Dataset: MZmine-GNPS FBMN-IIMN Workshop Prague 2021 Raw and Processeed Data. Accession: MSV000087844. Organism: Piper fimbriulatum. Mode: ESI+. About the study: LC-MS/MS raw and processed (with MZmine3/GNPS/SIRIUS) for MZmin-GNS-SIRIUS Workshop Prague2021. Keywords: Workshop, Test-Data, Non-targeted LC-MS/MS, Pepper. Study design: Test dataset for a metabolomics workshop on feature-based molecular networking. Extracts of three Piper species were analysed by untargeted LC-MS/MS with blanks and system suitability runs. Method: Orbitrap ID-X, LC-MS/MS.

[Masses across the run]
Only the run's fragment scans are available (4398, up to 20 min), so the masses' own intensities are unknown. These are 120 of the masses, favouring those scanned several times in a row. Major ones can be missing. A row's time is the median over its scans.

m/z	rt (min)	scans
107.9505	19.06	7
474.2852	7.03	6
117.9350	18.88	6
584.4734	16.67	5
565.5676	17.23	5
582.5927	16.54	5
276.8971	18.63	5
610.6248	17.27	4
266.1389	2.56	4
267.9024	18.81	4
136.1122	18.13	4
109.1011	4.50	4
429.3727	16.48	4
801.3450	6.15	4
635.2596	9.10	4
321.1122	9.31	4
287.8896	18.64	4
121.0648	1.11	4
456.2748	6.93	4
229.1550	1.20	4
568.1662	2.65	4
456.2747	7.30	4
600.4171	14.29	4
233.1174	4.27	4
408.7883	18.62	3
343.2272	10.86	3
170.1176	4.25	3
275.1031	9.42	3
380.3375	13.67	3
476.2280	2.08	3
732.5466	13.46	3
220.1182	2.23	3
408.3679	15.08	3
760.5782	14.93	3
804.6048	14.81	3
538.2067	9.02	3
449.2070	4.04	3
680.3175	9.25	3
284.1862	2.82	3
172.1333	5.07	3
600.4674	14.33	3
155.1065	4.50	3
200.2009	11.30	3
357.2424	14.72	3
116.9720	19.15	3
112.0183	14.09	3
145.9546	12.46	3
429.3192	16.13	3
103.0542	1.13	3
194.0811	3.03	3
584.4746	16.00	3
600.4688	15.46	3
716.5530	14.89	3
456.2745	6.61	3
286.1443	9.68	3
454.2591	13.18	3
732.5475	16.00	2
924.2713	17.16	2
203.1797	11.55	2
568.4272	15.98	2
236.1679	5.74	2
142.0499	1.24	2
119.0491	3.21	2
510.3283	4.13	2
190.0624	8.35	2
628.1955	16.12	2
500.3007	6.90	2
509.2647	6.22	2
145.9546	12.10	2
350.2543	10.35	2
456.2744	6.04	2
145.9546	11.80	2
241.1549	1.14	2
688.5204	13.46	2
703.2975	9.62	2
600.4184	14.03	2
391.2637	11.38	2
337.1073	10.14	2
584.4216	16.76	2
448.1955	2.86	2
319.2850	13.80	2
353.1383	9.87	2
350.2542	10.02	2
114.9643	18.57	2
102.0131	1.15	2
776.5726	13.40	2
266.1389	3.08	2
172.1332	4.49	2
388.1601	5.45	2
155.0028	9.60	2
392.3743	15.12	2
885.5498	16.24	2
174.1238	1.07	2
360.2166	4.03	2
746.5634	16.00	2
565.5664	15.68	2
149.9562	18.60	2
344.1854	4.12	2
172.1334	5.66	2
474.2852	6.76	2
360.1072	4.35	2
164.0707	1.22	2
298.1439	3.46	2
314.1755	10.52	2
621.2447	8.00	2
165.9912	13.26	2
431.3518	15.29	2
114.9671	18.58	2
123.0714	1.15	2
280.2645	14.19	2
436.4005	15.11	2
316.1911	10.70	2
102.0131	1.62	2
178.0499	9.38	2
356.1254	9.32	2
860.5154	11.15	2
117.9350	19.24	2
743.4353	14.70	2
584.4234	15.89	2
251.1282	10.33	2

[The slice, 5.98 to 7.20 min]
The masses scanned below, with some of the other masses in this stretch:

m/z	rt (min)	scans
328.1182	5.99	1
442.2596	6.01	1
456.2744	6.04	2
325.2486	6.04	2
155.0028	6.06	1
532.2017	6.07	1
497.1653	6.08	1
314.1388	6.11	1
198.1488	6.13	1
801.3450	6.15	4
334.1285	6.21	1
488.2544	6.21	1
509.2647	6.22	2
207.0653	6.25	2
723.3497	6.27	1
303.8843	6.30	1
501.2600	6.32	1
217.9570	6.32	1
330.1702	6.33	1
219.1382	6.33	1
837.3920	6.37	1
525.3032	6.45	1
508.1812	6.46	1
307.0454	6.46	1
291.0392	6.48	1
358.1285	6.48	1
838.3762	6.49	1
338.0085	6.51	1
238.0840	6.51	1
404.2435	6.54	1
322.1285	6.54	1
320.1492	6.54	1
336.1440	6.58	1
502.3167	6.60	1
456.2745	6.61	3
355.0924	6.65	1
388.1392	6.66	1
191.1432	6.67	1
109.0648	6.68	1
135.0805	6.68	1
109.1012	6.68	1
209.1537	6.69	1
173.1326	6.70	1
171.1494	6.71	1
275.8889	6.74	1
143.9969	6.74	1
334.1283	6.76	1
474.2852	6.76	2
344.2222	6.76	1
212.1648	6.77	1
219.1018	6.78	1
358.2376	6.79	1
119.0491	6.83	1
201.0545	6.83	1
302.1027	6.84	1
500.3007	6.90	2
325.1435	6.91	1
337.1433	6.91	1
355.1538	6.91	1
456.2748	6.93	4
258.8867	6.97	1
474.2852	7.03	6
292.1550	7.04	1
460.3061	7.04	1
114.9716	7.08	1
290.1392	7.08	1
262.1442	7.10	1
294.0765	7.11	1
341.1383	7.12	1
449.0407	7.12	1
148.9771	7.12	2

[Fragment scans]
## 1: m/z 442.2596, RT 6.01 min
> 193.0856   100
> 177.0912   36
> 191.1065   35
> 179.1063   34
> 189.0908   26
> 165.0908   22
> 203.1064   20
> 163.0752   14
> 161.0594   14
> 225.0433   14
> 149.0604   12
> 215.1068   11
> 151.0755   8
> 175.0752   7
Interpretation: [M+NH4]+ of C26H32O5, probably Licoricidin, COc1c(CC=C(C)C)c(O)cc2c1CC(c1ccc(O)c(CC=C(C)C)c1O)CO2. Likely class: Isoflavonoids.
Chance of each structure for C26H32O5 [M+NH4]+: Licoricidin, COc1c(CC=C(C)C)c(O)cc2c1CC(c1ccc(O)c(CC=C(C)C)c1O)CO2, p=0.84 | not listed, p=0.16
Fragment ions: m/z 151.0755 C9H11O2+ | m/z 161.0594 C10H9O2+ | m/z 163.0752 C10H11O2+ | m/z 165.0908 C10H13O2+ | m/z 175.0752 C11H11O2+ | m/z 177.0912 C11H13O2+ from *c1ccc(O)c(CC=C(C)C)c1O | m/z 179.1063 C11H15O2+ from *c1ccc(O)c(CC=C(C)C)c1O | m/z 189.0908 C12H13O2+ | m/z 191.1065 C12H15O2+ | m/z 193.0856 C11H13O3+ | m/z 203.1064 C13H15O2+ | m/z 215.1068 C14H15O2+

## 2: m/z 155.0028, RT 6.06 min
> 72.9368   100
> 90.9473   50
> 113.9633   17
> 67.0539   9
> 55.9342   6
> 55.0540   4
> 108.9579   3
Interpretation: Reads as inorganic or metal-containing ion.

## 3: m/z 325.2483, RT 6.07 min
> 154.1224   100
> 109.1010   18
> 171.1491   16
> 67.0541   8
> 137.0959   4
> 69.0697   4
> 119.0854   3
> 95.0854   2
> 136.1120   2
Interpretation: C18H33N2O3+; most likely C18H32N2O3 as [M+H]+. No structure assigned.
Fragment ions: m/z 67.0541 C5H7+ | m/z 109.1010 C8H13+ | m/z 137.0959 C9H13O+ | m/z 154.1224 C9H16NO+ | m/z 171.1491 C9H19N2O+

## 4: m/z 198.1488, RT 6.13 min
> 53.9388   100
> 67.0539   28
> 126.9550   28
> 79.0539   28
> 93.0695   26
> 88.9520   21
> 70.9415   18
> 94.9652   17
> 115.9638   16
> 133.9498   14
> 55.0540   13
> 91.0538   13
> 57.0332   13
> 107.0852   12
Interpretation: Ion formula C11H20NO2+; adduct and structure open. A better scan would help confirm this. Much of the strong signal is not assigned to this ion.

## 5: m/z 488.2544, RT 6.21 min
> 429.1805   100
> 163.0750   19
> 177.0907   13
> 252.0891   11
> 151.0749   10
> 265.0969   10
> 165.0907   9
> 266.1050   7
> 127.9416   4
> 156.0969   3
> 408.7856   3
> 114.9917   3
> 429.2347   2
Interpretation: Neutral losses: C3H9N to 429.1805. By mass alone: 165.0907 C10H13O2+. Candidate ion formulas, none certain: C29H34N3O4+, score 0.49. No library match.

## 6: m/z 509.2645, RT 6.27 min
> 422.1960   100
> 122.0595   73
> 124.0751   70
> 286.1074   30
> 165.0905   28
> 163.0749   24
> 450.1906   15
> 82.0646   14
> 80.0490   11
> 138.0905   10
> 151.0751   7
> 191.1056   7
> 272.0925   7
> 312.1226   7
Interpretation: Neutral losses: C3H9N to 450.1906. Candidate ion formulas, none certain: C29H37N2O6+, score 0.56. Assuming C29H37N2O6+: fragment formulas: 450.1906 C26H28NO6+, 422.1960 C25H28NO5+, 312.1226 C18H18NO4+, 286.1074 C16H16NO4+, 191.1056 C12H15O2+, 165.0905 C10H13O2+, 163.0749 C10H11O2+, 151.0751 C9H11O2+, 138.0905 C8H12NO+, 124.0751 C7H10NO+, 122.0595 C7H8NO+, 82.0646 C5H8N+, 80.0490 C5H6N+. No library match.

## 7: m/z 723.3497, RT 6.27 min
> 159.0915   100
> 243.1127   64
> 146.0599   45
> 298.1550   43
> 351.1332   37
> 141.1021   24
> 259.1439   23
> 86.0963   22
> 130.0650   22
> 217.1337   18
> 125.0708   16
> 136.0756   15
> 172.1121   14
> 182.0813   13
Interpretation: Ion formula probably C40H47N6O7+.
Fragment ions: m/z 86.0963 C5H12N+ | m/z 125.0708 C6H9N2O+ | m/z 130.0650 C9H8N+ | m/z 136.0756 C8H10NO+ | m/z 141.1021 C7H13N2O+ | m/z 146.0599 C9H8NO+ | m/z 159.0915 C10H11N2+ | m/z 172.1121 C12H14N+ | m/z 182.0813 C9H12NO3+ | m/z 217.1337 C13H17N2O+ | m/z 243.1127 C14H15N2O2+ | m/z 259.1439 C15H19N2O2+ | m/z 298.1550 C17H20N3O2+

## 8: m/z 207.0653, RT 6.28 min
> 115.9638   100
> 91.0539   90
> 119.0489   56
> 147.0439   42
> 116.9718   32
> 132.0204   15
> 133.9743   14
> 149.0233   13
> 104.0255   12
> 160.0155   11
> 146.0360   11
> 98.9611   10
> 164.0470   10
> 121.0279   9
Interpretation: Ion formula C11H11O4+; adduct and structure open.
Fragment ions: m/z 91.0539 C7H7+ | m/z 104.0255 C7H4O+• | m/z 119.0489 C8H7O+ (loss of C3H4O3) | m/z 121.0279 C7H5O2+ (loss of C4H6O2) | m/z 146.0360 C9H6O2+• | m/z 147.0439 C9H7O2+ (loss of C2H4O2) | m/z 149.0233 C8H5O3+ (loss of C3H6O) | m/z 164.0470 C9H8O3+•

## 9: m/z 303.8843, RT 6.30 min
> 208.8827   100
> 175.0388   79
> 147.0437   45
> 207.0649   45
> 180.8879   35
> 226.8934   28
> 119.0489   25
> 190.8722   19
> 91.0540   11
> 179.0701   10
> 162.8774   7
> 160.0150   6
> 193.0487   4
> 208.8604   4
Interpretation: Reads as metal adduct ion.

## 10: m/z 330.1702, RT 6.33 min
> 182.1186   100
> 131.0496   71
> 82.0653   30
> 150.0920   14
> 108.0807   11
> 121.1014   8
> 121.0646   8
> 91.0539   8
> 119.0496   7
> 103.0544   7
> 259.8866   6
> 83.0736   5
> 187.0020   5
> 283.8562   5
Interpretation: Ion formula C19H24NO4+; adduct and structure open. A better scan would help confirm this.

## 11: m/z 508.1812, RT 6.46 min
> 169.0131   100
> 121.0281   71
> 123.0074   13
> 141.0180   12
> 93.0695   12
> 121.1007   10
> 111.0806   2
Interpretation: Candidate ion formulas, none certain: C24H30NO11+, score 0.88. If right, neutral C24H26O11, [M+NH4]+. Assuming C24H30NO11+: peaks explained: 169.0131 C7H5O5+, 141.0180 C6H5O4+, 121.1007 C9H13+, 121.0281 C7H5O2+, 93.0695 C7H9+. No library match.

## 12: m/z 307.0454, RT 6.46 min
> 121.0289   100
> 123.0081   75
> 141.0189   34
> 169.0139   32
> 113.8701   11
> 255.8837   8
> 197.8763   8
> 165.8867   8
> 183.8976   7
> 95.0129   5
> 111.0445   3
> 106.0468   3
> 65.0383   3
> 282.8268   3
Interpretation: Ion formula probably C14H11O8+. This spectrum alone may not be enough to confirm it.
Fragment ions: m/z 95.0129 C5H3O2+ | m/z 121.0289 C7H5O2+

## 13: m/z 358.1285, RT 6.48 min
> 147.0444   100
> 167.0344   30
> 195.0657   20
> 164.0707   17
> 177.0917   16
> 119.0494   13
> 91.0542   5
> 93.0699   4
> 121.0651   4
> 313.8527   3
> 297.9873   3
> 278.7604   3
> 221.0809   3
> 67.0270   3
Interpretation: Ion formula probably C19H20NO6+.
Fragment ions: m/z 91.0542 C7H7+ | m/z 119.0494 C8H7O+ | m/z 147.0444 C9H7O2+ | m/z 164.0707 C9H10NO2+

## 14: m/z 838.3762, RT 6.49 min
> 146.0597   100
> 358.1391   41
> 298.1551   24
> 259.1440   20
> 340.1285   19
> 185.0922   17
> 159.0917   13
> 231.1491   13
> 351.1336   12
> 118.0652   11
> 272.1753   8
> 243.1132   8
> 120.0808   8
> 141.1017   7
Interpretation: By mass alone: 159.0917 C10H11N2+, 141.1017 C7H13N2O+, 120.0808 C8H10N+, 118.0652 C8H8N+. No formula scored well. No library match.

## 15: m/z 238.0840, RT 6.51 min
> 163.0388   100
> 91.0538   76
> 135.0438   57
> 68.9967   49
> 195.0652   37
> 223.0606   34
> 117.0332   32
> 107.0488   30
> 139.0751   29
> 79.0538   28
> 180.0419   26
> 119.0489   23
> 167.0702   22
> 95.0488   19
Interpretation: Candidate ion formulas, none certain: C8H17NO5P+, score 0.55. If right, neutral C8H16NO5P, [M+H]+. Assuming C8H17NO5P+: peaks explained: 180.0419 C5H11NO4P+, 139.0751 C8H11O2+, 135.0438 C8H7O2+, 119.0489 C8H7O+, 117.0332 C8H5O+, 107.0488 C7H7O+, 95.0488 C6H7O+, 91.0538 C7H7+, 79.0538 C6H7+, 68.9967 C3HO2+. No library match.

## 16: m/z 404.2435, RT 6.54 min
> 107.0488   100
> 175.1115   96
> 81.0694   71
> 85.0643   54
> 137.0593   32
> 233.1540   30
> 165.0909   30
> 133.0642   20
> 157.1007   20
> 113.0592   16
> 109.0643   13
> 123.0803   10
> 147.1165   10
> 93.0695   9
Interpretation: C23H34NO5+; most likely C23H30O5 as [M+NH4]+. No structure assigned.
Fragment ions: m/z 81.0694 C6H9+ | m/z 85.0643 C5H9O+ | m/z 93.0695 C7H9+ | m/z 107.0488 C7H7O+ | m/z 109.0643 C7H9O+ | m/z 113.0592 C6H9O2+ | m/z 123.0803 C8H11O+ | m/z 133.0642 C9H9O+ | m/z 137.0593 C8H9O2+ | m/z 147.1165 C11H15+ | m/z 157.1007 C12H13+ | m/z 165.0909 C10H13O2+ | m/z 175.1115 C12H15O+

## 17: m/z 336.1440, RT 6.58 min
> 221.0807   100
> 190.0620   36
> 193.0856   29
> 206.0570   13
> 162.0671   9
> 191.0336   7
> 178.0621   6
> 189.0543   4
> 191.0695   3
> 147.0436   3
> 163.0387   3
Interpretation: Ion formula C17H22NO6+; adduct and structure open. Likely class: Cinnamic acids and derivatives.
Fragment ions: m/z 190.0620 C11H10O3+• | m/z 191.0336 C10H7O4+ | m/z 193.0856 C11H13O3+ | m/z 206.0570 C11H10O4+• | m/z 221.0807 C12H13O4+

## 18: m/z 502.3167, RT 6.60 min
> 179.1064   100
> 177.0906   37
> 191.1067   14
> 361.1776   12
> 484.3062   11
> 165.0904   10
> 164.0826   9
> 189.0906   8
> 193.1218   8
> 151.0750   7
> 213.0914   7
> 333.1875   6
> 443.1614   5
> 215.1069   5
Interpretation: Ion formula C29H44NO6+; adduct and structure open.
Fragment ions: m/z 151.0750 C9H11O2+ | m/z 165.0904 C10H13O2+ | m/z 177.0906 C11H13O2+ | m/z 179.1064 C11H15O2+ | m/z 189.0906 C12H13O2+ | m/z 191.1067 C12H15O2+ | m/z 193.1218 C12H17O2+ | m/z 215.1069 C14H15O2+ | m/z 484.3062 C29H42NO5+ (loss of H2O)

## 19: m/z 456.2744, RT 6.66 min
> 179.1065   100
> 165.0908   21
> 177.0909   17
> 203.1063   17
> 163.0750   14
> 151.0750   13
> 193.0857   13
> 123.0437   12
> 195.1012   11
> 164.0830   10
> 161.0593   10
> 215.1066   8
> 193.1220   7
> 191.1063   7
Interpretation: Ion formula C27H38NO5+; adduct and structure open.
Fragment ions: m/z 123.0437 C7H7O2+ | m/z 151.0750 C9H11O2+ | m/z 161.0593 C10H9O2+ | m/z 163.0750 C10H11O2+ | m/z 164.0830 C10H12O2+• | m/z 165.0908 C10H13O2+ | m/z 177.0909 C11H13O2+ | m/z 179.1065 C11H15O2+ | m/z 191.1063 C12H15O2+ | m/z 193.0857 C11H13O3+ | m/z 193.1220 C12H17O2+ | m/z 195.1012 C11H15O3+ | m/z 203.1063 C13H15O2+ | m/z 215.1066 C14H15O2+

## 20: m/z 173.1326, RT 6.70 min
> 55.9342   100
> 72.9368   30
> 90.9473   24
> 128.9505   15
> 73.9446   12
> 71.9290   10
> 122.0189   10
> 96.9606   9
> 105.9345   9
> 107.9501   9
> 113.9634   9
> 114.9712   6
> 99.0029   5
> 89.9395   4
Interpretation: Reads as inorganic or metal-containing ion.

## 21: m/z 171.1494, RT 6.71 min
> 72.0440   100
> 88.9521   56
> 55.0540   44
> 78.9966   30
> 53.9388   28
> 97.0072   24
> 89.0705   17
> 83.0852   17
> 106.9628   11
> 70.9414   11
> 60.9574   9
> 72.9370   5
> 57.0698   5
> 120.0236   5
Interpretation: C9H19N2O+; most likely C9H18N2O as [M+H]+. No structure assigned.
Chance of each structure for C9H18N2O [M+H]+: 3-Cyclohexyl-1,1-dimethylurea, CN(C)C(=O)NC1CCCCC1, p=0.44 | not listed, p=0.56
Fragment ions: m/z 55.0540 C4H7+ | m/z 57.0698 C4H9+ | m/z 72.0440 C3H6NO+ (loss of C6H13N) | m/z 83.0852 C6H11+ (loss of C3H8N2O) | m/z 89.0705 C3H9N2O+ (loss of C6H10)

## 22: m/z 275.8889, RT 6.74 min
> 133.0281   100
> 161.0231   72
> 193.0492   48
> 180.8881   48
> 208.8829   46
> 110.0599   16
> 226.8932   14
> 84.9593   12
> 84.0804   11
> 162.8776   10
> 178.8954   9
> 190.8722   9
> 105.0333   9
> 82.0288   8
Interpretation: No formula scored well. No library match.

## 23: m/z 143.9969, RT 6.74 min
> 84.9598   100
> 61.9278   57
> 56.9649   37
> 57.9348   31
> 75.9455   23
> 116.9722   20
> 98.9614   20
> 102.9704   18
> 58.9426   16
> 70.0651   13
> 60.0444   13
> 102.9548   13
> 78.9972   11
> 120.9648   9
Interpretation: Reads as inorganic or metal-containing ion.

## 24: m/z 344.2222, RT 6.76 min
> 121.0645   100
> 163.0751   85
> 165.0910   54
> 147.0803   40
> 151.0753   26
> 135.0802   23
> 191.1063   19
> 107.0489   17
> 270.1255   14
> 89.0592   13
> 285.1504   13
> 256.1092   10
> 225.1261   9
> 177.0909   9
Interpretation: Ion formula probably C21H30NO3+.
Fragment ions: m/z 107.0489 C7H7O+ | m/z 121.0645 C8H9O+ | m/z 135.0802 C9H11O+ | m/z 147.0803 C10H11O+ | m/z 151.0753 C9H11O2+ | m/z 163.0751 C10H11O2+ | m/z 165.0910 C10H13O2+ | m/z 177.0909 C11H13O2+ | m/z 191.1063 C12H15O2+ | m/z 225.1261 C16H17O+

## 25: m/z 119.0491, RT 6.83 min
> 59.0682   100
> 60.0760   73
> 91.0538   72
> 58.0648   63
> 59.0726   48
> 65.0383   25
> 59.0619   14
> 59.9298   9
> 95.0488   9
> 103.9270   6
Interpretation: Ion formula C8H7O+; adduct and structure open. May be an in-source fragment. Much of the strong signal is not assigned to this ion.

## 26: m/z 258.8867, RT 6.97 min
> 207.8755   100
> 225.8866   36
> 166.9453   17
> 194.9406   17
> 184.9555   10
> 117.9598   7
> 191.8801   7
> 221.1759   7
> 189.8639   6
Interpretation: Reads as inorganic or metal-containing ion.

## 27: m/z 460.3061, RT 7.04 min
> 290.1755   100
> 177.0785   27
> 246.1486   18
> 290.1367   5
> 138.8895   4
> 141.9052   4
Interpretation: Ion formula probably C27H42NO5+.

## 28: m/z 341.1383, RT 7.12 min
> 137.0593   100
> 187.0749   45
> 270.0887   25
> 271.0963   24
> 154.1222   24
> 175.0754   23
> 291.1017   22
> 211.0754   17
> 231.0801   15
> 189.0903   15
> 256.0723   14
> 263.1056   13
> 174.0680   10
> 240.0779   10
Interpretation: Likely pinoresinol, COc1cc(C2OCC3C(c4ccc(O)c(OC)c4)OCC23)ccc1O or a close isomer (C20H22O6, [M+H-H2O]+).
Chance of each structure for C20H22O6 [M+H-H2O]+: pinoresinol, COc1cc(C2OCC3C(c4ccc(O)c(OC)c4)OCC23)ccc1O, p=0.28 | COc1ccc(C2OCC3C(c4ccc(OC)c(O)c4)OCC23)cc1O, p=0.07 | COc1cc(C2c3cc(O)c(OC)cc3CC3C(O)OCC23)ccc1O, p=0.04 | not listed, p=0.61
Fragment ions: m/z 137.0593 C8H9O2+ | m/z 174.0680 C11H10O2+• | m/z 175.0754 C11H11O2+ | m/z 187.0749 C12H11O2+ | m/z 189.0903 C12H13O2+ | m/z 211.0754 C14H11O2+ | m/z 231.0801 C17H11O+ | m/z 240.0779 C15H12O3+• | m/z 256.0723 C15H12O4+• | m/z 263.1056 C18H15O2+ (loss of C2H6O3) | m/z 270.0887 C16H14O4+• | m/z 271.0963 C16H15O4+ (loss of C4H6O) | m/z 291.1017 C19H15O3+

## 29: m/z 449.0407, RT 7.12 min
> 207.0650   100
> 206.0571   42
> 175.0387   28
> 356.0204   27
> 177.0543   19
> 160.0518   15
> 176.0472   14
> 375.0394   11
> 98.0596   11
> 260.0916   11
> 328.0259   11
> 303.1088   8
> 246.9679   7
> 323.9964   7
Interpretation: Neutral losses: C2H2O3 to 375.0394. By mass alone: 98.0596 C5H8NO+. No formula scored well. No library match.

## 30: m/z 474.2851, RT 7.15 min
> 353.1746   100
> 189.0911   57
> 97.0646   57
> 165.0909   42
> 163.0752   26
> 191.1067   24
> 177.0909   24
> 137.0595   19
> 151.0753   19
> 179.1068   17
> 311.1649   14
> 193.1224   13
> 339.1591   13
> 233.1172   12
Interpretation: C27H40NO6+; most likely C27H36O6 as [M+NH4]+. No structure assigned.
Fragment ions: m/z 97.0646 C6H9O+ | m/z 137.0595 C8H9O2+ | m/z 151.0753 C9H11O2+ | m/z 163.0752 C10H11O2+ | m/z 165.0909 C10H13O2+ | m/z 177.0909 C11H13O2+ | m/z 179.1068 C11H15O2+ | m/z 189.0911 C12H13O2+ | m/z 191.1067 C12H15O2+ | m/z 193.1224 C12H17O2+ | m/z 233.1172 C14H17O3+

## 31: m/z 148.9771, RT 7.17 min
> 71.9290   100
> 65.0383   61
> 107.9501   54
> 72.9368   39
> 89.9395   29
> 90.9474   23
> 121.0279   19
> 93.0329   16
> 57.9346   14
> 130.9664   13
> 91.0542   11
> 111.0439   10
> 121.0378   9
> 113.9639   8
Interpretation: Reads as inorganic or metal-containing ion.

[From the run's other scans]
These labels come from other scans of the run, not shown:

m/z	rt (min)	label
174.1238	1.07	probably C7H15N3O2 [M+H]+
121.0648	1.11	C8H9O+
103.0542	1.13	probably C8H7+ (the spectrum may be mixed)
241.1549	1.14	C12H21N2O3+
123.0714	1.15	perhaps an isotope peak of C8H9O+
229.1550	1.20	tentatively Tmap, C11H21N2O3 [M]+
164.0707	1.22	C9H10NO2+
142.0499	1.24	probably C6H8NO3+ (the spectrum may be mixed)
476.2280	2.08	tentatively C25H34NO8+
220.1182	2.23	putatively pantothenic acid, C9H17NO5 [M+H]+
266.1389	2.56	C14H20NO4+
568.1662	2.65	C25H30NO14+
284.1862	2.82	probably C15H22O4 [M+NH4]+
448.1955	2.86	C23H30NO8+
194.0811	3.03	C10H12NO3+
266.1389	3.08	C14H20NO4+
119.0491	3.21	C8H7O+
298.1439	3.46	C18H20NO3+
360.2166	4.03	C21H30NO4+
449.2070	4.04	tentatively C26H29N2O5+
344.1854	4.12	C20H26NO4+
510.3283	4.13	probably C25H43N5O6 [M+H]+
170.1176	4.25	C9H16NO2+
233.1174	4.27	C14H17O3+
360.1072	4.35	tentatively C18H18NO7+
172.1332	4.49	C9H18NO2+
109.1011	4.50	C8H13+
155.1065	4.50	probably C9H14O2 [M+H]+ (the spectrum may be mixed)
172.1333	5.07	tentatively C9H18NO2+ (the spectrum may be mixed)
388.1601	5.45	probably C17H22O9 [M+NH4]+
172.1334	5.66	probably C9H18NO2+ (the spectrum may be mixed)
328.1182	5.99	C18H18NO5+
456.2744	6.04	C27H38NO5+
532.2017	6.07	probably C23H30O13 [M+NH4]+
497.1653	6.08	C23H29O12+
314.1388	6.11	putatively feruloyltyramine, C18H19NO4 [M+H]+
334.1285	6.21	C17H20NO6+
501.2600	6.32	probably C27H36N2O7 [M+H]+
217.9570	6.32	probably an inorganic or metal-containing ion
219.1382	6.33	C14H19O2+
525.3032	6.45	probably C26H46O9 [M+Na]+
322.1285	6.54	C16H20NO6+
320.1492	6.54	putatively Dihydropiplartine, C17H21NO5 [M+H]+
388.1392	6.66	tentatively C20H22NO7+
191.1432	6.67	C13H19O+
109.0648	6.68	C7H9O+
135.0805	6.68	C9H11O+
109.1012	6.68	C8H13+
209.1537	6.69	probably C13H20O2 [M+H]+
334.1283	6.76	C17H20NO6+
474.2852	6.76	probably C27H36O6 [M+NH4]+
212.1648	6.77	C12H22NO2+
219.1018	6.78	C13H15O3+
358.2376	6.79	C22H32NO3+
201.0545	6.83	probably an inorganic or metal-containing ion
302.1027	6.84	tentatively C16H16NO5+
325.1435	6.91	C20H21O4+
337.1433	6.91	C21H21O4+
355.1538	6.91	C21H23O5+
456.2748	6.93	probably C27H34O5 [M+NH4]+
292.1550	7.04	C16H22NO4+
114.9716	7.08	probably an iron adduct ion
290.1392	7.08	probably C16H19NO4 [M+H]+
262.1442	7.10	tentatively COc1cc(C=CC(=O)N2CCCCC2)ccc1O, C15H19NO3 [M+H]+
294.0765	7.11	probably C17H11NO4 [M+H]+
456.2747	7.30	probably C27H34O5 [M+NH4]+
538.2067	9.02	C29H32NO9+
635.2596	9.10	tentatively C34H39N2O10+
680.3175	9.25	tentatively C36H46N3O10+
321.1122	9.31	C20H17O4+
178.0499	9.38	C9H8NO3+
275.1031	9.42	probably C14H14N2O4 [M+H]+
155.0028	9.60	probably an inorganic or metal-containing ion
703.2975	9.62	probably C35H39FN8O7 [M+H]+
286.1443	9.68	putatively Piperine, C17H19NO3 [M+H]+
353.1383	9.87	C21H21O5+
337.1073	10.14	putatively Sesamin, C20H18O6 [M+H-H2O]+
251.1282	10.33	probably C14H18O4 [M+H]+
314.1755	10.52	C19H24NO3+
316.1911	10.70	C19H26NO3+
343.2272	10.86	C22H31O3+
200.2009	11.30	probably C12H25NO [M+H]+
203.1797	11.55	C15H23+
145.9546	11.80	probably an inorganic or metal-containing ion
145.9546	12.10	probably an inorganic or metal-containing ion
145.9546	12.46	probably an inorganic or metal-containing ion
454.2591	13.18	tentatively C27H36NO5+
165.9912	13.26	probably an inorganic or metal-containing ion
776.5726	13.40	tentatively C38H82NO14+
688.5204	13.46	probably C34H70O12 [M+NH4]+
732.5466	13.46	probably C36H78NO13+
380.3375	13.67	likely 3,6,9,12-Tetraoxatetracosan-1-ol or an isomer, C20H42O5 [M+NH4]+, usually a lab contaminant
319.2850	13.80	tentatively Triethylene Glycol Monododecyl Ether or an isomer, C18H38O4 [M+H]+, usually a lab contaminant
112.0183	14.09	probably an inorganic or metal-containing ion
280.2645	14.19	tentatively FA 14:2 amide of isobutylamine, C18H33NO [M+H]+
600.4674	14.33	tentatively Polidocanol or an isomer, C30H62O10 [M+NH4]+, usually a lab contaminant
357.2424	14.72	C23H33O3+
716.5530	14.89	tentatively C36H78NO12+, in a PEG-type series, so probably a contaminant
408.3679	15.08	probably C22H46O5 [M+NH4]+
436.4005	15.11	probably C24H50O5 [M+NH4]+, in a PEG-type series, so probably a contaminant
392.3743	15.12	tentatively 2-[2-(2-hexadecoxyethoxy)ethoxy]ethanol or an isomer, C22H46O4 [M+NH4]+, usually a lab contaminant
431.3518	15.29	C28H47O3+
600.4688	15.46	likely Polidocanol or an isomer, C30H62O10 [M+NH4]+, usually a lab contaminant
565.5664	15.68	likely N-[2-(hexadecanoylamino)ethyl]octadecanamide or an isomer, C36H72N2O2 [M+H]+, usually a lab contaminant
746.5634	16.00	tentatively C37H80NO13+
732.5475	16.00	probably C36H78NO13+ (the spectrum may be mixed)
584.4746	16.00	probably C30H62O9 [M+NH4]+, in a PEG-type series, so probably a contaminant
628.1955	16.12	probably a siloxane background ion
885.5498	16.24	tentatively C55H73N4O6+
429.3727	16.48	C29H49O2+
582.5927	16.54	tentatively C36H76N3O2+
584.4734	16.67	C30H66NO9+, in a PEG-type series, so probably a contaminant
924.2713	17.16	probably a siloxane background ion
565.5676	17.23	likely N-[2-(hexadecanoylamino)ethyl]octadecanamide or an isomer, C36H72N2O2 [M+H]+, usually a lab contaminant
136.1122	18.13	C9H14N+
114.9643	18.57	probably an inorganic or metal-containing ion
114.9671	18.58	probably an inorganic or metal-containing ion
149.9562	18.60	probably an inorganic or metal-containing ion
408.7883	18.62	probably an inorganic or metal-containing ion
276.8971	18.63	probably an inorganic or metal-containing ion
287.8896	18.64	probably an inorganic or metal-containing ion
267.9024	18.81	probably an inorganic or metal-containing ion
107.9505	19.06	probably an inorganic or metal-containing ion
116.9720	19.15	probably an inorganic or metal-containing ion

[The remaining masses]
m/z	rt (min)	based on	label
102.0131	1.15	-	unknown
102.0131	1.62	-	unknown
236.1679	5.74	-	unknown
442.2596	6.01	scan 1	likely Licoricidin, C26H32O5 [M+NH4]+
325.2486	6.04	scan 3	probably C18H32N2O3 [M+H]+
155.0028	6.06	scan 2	probably an inorganic or metal-containing ion
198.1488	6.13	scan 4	probably C11H20NO2+ (the spectrum may be mixed)
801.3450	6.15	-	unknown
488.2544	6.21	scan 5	unknown
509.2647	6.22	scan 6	unknown
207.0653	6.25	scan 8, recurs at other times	C11H11O4+ (perhaps background, or a peak's tail)
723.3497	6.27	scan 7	tentatively C40H47N6O7+
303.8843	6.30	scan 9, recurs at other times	probably a metal adduct ion (perhaps background, or a peak's tail)
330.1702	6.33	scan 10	probably C19H24NO4+
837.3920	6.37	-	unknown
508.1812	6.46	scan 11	unknown
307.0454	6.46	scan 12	tentatively C14H11O8+
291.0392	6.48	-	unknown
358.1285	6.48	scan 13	tentatively C19H20NO6+
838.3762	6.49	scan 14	unknown
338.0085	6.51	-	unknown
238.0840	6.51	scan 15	unknown
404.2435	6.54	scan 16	probably C23H30O5 [M+NH4]+
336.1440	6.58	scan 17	C17H22NO6+
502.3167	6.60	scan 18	C29H44NO6+
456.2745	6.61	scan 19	C27H38NO5+
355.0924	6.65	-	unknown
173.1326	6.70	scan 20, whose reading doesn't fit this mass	unknown
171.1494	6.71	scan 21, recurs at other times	probably C9H18N2O [M+H]+ (perhaps background, or a peak's tail)
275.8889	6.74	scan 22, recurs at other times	unknown (perhaps background, or a peak's tail)
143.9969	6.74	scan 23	probably an inorganic or metal-containing ion
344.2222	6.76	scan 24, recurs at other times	tentatively C21H30NO3+ (perhaps background, or a peak's tail)
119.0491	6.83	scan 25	probably C8H7O+ (the spectrum may be mixed)
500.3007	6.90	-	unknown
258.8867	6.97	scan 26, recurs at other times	probably an inorganic or metal-containing ion (perhaps background, or a peak's tail)
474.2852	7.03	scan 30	probably C27H36O6 [M+NH4]+
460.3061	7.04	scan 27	tentatively C27H42NO5+
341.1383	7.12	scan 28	likely pinoresinol or an isomer, C20H22O6 [M+H-H2O]+
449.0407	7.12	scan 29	unknown
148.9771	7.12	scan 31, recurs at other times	probably an inorganic or metal-containing ion (perhaps background, or a peak's tail)
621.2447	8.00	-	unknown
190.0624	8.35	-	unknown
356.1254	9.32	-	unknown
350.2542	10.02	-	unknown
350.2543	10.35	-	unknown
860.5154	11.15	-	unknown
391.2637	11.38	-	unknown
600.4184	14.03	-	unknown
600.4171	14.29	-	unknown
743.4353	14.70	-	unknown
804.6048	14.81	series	likely an ethoxylated polymer, one of a series with steps of C2H4O
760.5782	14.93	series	likely an ethoxylated polymer, one of a series with steps of C2H4O
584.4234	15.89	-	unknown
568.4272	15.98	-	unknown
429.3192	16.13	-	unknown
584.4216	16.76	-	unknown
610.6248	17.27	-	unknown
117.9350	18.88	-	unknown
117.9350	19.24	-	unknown